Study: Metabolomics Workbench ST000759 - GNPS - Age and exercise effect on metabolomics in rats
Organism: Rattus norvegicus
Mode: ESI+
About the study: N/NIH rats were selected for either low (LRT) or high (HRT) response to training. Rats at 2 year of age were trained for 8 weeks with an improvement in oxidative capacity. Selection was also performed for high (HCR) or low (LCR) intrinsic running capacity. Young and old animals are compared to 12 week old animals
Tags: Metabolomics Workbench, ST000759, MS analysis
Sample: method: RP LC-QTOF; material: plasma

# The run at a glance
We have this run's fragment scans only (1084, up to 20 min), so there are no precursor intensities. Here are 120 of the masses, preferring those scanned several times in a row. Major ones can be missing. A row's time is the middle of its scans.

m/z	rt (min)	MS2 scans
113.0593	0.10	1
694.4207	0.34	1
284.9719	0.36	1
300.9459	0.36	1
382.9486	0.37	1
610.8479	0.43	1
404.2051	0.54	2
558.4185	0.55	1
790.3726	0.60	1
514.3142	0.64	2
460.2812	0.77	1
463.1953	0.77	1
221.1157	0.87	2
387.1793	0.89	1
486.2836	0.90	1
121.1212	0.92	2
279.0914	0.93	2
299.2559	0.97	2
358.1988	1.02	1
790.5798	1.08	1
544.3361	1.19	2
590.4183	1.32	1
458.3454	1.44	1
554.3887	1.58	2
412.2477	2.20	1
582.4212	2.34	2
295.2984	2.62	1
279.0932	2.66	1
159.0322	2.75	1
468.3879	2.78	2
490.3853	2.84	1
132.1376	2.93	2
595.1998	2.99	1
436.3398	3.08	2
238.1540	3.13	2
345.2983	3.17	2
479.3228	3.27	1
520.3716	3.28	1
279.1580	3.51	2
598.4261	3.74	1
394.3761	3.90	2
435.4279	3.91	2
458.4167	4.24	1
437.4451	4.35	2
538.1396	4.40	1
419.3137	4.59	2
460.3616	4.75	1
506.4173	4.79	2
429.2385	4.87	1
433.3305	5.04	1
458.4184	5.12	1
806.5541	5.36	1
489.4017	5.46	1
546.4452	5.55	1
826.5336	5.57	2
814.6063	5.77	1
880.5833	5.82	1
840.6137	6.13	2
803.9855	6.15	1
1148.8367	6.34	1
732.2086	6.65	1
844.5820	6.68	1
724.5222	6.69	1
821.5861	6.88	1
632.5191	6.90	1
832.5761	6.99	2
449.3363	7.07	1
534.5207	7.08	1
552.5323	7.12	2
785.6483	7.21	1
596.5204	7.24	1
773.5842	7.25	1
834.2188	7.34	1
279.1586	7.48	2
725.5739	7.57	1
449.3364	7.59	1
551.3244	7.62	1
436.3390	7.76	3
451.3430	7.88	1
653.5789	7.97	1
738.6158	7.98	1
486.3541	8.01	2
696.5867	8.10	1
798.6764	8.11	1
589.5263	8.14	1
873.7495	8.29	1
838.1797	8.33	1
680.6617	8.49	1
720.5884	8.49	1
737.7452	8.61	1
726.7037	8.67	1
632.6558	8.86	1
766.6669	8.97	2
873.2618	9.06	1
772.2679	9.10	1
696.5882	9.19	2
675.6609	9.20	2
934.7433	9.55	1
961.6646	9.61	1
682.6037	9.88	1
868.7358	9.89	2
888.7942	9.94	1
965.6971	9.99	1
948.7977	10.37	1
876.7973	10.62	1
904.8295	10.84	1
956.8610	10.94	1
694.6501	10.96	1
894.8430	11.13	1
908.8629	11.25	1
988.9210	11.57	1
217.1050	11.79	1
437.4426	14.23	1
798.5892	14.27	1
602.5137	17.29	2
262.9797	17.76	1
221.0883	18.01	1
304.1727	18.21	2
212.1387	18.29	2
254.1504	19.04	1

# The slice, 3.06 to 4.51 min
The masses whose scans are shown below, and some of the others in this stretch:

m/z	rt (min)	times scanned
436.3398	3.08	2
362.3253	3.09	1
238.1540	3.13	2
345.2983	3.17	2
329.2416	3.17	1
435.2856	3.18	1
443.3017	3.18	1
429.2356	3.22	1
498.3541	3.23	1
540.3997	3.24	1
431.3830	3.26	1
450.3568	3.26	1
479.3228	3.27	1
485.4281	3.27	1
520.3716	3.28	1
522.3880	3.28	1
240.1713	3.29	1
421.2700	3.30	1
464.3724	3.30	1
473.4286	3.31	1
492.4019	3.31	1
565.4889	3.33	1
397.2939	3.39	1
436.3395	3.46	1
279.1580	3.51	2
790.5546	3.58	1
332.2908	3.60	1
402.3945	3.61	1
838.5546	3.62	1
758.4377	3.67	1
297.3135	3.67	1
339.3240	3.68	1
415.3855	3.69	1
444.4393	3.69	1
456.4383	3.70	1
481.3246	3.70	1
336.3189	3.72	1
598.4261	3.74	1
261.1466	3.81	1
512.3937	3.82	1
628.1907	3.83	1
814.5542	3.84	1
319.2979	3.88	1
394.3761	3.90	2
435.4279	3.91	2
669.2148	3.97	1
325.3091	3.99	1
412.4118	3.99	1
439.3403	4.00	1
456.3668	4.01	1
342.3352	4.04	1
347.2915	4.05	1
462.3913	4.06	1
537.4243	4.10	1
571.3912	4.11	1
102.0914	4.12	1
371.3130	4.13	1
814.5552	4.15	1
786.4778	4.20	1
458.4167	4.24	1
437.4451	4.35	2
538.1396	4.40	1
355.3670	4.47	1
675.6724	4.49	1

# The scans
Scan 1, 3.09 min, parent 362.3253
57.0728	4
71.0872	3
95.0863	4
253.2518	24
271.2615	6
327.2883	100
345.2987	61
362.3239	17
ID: Likely the lipid MG 17:0 (C20H40O4, [M+NH4]+).
Peak assignments: 253.2518 C17H33O+; 271.2615 C17H35O2+ loss of C3H9NO2; 327.2883 C20H39O3+ loss of H2O + NH3; 345.2987 C20H41O4+ loss of NH3; 362.3239 precursor

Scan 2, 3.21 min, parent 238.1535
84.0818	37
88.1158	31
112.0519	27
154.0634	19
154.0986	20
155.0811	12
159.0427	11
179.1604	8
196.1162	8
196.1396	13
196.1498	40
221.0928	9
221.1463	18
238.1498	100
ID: Low-mass fragments fit 84.0818 C5H10N+.

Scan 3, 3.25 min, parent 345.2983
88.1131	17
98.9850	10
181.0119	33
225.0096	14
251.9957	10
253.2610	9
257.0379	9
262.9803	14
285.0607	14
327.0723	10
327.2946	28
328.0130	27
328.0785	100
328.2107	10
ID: Appears at about the same time as scan 1, and the two masses fit one molecule, C20H40O4, as [M+NH4]+ there and [M+H]+ here. So this ion is probably C20H41O4+.

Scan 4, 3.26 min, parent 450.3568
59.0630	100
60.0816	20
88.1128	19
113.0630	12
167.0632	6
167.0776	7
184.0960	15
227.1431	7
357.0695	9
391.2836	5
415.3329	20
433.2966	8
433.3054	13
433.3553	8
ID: Low-mass fragments fit 88.1128 C5H14N+, 60.0816 C3H10N+.

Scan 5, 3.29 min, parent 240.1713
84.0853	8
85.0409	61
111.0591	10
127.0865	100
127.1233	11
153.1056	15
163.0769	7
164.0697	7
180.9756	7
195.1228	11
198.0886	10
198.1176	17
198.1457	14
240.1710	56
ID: Low-mass fragments fit 127.1233 C7H15N2+.

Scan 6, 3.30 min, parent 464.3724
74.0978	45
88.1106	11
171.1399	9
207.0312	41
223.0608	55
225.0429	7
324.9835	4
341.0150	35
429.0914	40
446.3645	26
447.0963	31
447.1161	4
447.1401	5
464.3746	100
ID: Reads as siloxane background ion.

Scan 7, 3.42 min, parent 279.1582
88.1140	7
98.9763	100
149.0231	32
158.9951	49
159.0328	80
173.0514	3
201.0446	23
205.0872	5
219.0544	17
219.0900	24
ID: Tentative composition C16H23O4+. May be an in-source fragment. Much of the strong signal is not assigned to this ion.

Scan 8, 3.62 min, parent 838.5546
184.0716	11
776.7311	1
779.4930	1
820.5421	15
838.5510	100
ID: Likely formula C46H80NO10P ([M+H]+, ion C46H81NO10P+).
Peak assignments: 820.5421 C46H79NO9P+ loss of H2O; 838.5510 precursor

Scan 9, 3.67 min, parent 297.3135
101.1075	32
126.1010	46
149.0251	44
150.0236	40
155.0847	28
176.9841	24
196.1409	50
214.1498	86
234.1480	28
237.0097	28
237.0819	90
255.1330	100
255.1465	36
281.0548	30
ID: Unknown.

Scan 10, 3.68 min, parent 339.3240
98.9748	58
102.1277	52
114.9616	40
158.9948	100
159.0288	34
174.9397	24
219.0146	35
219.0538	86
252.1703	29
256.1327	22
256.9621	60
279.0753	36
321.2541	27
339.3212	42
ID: Tentative composition C22H43O2+. Much of the strong signal is not assigned to this ion.

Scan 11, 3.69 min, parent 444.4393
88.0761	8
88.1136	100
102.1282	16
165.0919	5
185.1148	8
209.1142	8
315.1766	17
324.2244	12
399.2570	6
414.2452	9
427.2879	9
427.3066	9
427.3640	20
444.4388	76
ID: Tentative composition C27H58NO3+.

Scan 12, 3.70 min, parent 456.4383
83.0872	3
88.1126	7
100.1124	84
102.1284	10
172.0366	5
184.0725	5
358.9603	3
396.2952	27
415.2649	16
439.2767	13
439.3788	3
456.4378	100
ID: Low-mass fragments fit 102.1284 C6H16N+, 100.1124 C6H14N+, 88.1126 C5H14N+.

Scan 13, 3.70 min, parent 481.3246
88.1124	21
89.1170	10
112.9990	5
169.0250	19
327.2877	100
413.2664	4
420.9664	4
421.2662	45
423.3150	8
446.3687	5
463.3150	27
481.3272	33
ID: Losses from the precursor: H2O to 463.3150. Candidate ion formulas, none certain: C26H45N2O6+ 0.76. The first would be C26H44N2O6 as [M+H]+. If C26H45N2O6+: fragment formulas: 463.3150 C26H43N2O5+, 421.2662 C23H37N2O5+, 327.2877 C20H39O3+, 169.0250 C6H5N2O4+, 112.9990 C3HN2O3+, 88.1124 C5H14N+.

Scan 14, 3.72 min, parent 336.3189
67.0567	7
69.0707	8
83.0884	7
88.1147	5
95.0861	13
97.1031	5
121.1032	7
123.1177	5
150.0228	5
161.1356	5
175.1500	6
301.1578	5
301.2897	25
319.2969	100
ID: Low-mass fragments fit 123.1177 C9H15+, 95.0861 C7H11+, 69.0707 C5H9+.

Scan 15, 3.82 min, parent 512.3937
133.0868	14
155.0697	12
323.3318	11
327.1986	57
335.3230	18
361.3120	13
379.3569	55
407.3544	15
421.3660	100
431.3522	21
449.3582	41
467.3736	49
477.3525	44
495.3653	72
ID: Losses from the precursor: CH3NO to 467.3736.

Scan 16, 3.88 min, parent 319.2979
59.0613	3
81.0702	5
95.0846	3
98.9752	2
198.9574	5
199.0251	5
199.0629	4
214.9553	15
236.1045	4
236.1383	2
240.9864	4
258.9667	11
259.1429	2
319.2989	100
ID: Low-mass fragments fit 81.0702 C6H9+, 59.0613 C2H7N2+.

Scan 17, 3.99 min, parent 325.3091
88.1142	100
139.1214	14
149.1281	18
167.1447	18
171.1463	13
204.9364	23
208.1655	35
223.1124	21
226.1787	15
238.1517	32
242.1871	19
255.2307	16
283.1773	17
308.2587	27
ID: Tentative composition C21H41O2+. This scan alone may not settle the call.

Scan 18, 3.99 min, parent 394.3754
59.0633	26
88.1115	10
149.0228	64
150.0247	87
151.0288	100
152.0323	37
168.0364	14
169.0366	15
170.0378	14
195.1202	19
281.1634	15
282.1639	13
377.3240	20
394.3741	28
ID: Low-mass fragments fit 88.1115 C5H14N+.

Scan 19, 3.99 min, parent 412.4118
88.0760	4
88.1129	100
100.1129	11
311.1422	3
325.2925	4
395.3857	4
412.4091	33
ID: Tentative composition C26H54NO2+. Likely class: Fatty Acyls.
Peak assignments: 88.0760 C4H10NO+; 88.1129 C5H14N+; 100.1129 C6H14N+

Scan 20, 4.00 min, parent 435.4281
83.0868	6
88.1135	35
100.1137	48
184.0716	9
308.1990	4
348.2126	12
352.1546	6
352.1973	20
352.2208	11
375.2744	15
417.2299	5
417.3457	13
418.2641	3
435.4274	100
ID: Tentative composition C28H55N2O+. This scan alone may not settle the call.

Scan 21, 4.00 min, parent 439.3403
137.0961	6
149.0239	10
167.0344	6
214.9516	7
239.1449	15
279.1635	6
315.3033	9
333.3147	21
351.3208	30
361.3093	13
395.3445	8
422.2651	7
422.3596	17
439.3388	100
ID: Tentative composition C26H47O5+. This scan alone may not settle the call.

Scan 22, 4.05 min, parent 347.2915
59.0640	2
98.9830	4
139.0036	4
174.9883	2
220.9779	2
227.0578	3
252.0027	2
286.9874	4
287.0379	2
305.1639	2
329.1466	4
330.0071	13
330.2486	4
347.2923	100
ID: Tentative composition C21H40NaO2+. Another ion of the same compound would help confirm this.

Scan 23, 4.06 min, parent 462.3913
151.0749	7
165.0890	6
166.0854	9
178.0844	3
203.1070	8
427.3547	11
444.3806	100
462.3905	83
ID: Tentative composition C29H52NO3+.
Peak assignments: 151.0749 C9H11O2+; 166.0854 C9H12NO2+; 203.1070 C13H15O2+; 427.3547 C29H47O2+ loss of H2O + NH3; 444.3806 C29H50NO2+ loss of H2O; 462.3905 precursor

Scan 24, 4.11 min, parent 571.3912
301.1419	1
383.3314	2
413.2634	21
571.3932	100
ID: Tentative composition C33H56NaO6+.
Peak assignments: 383.3314 C27H43O+; 413.2634 C24H38NaO4+; 571.3932 precursor
Possible structures for C33H56O6 [M+Na]+ (probability): CCCCCCCCC(=O)OC1CCC2(C)C(C1)CC(O)C1C2CC(O)C2(C)C(C(C)CCC(=O)O)CCC12, p=41%; other, p=59%

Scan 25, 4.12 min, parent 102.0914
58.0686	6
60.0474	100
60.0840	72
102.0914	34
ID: Tentative composition C5H12NO+.

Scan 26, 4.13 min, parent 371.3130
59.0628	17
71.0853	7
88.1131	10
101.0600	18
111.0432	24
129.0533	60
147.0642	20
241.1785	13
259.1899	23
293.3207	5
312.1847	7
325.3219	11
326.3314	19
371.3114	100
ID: Low-mass fragments fit 101.0600 C5H9O2+, 88.1131 C5H14N+, 71.0853 C5H11+.

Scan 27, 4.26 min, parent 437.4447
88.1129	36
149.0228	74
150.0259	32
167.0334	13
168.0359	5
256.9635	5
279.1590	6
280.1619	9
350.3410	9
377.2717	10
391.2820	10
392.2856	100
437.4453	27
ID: Tentative composition C28H57N2O+. This scan alone may not settle the call.

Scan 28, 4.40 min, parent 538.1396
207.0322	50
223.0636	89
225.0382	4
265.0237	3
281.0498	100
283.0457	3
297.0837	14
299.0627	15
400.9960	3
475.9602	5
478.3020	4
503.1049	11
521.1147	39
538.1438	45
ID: Losses from the precursor: NH3 to 521.1147, H2O + NH3 to 503.1049.

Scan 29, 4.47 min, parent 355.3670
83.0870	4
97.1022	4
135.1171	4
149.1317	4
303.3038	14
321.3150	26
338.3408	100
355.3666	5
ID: Tentative composition C22H47N2O+.
Peak assignments: 135.1171 C10H15+; 338.3408 C22H44NO+ loss of NH3; 355.3666 precursor

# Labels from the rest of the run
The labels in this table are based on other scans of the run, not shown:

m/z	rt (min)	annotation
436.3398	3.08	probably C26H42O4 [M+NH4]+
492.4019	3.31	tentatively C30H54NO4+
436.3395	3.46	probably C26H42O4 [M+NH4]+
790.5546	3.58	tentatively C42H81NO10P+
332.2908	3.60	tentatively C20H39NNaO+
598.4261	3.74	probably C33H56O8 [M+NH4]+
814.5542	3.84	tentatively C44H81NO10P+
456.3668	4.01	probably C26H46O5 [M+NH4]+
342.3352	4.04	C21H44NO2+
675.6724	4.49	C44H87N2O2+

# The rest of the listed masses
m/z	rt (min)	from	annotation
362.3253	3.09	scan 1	likely MG 17:0, C20H40O4 [M+NH4]+
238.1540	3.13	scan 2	unknown
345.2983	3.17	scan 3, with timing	probably [M+H]+ of the molecule that gives 362.3253 (likely MG 17:0)
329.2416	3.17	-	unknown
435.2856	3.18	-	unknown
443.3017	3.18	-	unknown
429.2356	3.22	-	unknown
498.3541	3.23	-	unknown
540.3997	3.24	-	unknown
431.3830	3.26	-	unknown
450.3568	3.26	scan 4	unknown
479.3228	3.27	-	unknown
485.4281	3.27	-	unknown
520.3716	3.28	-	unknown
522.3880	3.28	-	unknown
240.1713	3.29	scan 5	unknown
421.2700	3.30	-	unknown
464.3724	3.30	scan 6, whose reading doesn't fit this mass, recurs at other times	unknown (perhaps background, or a peak's tail)
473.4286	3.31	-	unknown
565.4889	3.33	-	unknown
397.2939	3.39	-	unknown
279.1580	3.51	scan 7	tentatively C16H23O4+ (the spectrum may be mixed)
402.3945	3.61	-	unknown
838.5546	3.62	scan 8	probably C46H80NO10P [M+H]+
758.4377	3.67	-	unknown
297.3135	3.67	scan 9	unknown
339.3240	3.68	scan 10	tentatively C22H43O2+ (the spectrum may be mixed)
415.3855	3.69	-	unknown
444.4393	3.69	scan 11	tentatively C27H58NO3+
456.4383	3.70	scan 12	unknown
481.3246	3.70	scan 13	unknown
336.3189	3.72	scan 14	unknown
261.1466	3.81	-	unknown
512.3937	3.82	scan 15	unknown
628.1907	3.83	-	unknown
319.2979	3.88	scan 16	unknown
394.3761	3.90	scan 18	unknown
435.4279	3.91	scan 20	tentatively C28H55N2O+
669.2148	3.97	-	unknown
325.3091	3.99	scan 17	tentatively C21H41O2+
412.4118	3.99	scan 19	tentatively C26H54NO2+
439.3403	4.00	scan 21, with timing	probably [M+H]+ of the molecule that gives 456.3668 (C26H46O5)
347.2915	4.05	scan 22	tentatively C21H40NaO2+
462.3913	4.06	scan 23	tentatively C29H52NO3+
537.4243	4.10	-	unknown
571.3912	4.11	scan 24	tentatively C33H56NaO6+
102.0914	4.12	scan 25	tentatively C5H12NO+
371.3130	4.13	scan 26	unknown
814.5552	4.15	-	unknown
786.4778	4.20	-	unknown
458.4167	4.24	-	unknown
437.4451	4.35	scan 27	tentatively C28H57N2O+
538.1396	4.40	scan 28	unknown
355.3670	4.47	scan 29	tentatively C22H47N2O+

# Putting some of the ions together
- At 3.09 min, 2 masses probably come from one molecule, likely MG 17:0 (C20H40O4): 362.3253 [M+NH4]+ and 345.2983 [M+H]+.
- At 4.01 min, 2 masses probably come from one molecule, C26H46O5: 456.3668 [M+NH4]+ and 439.3403 [M+H]+.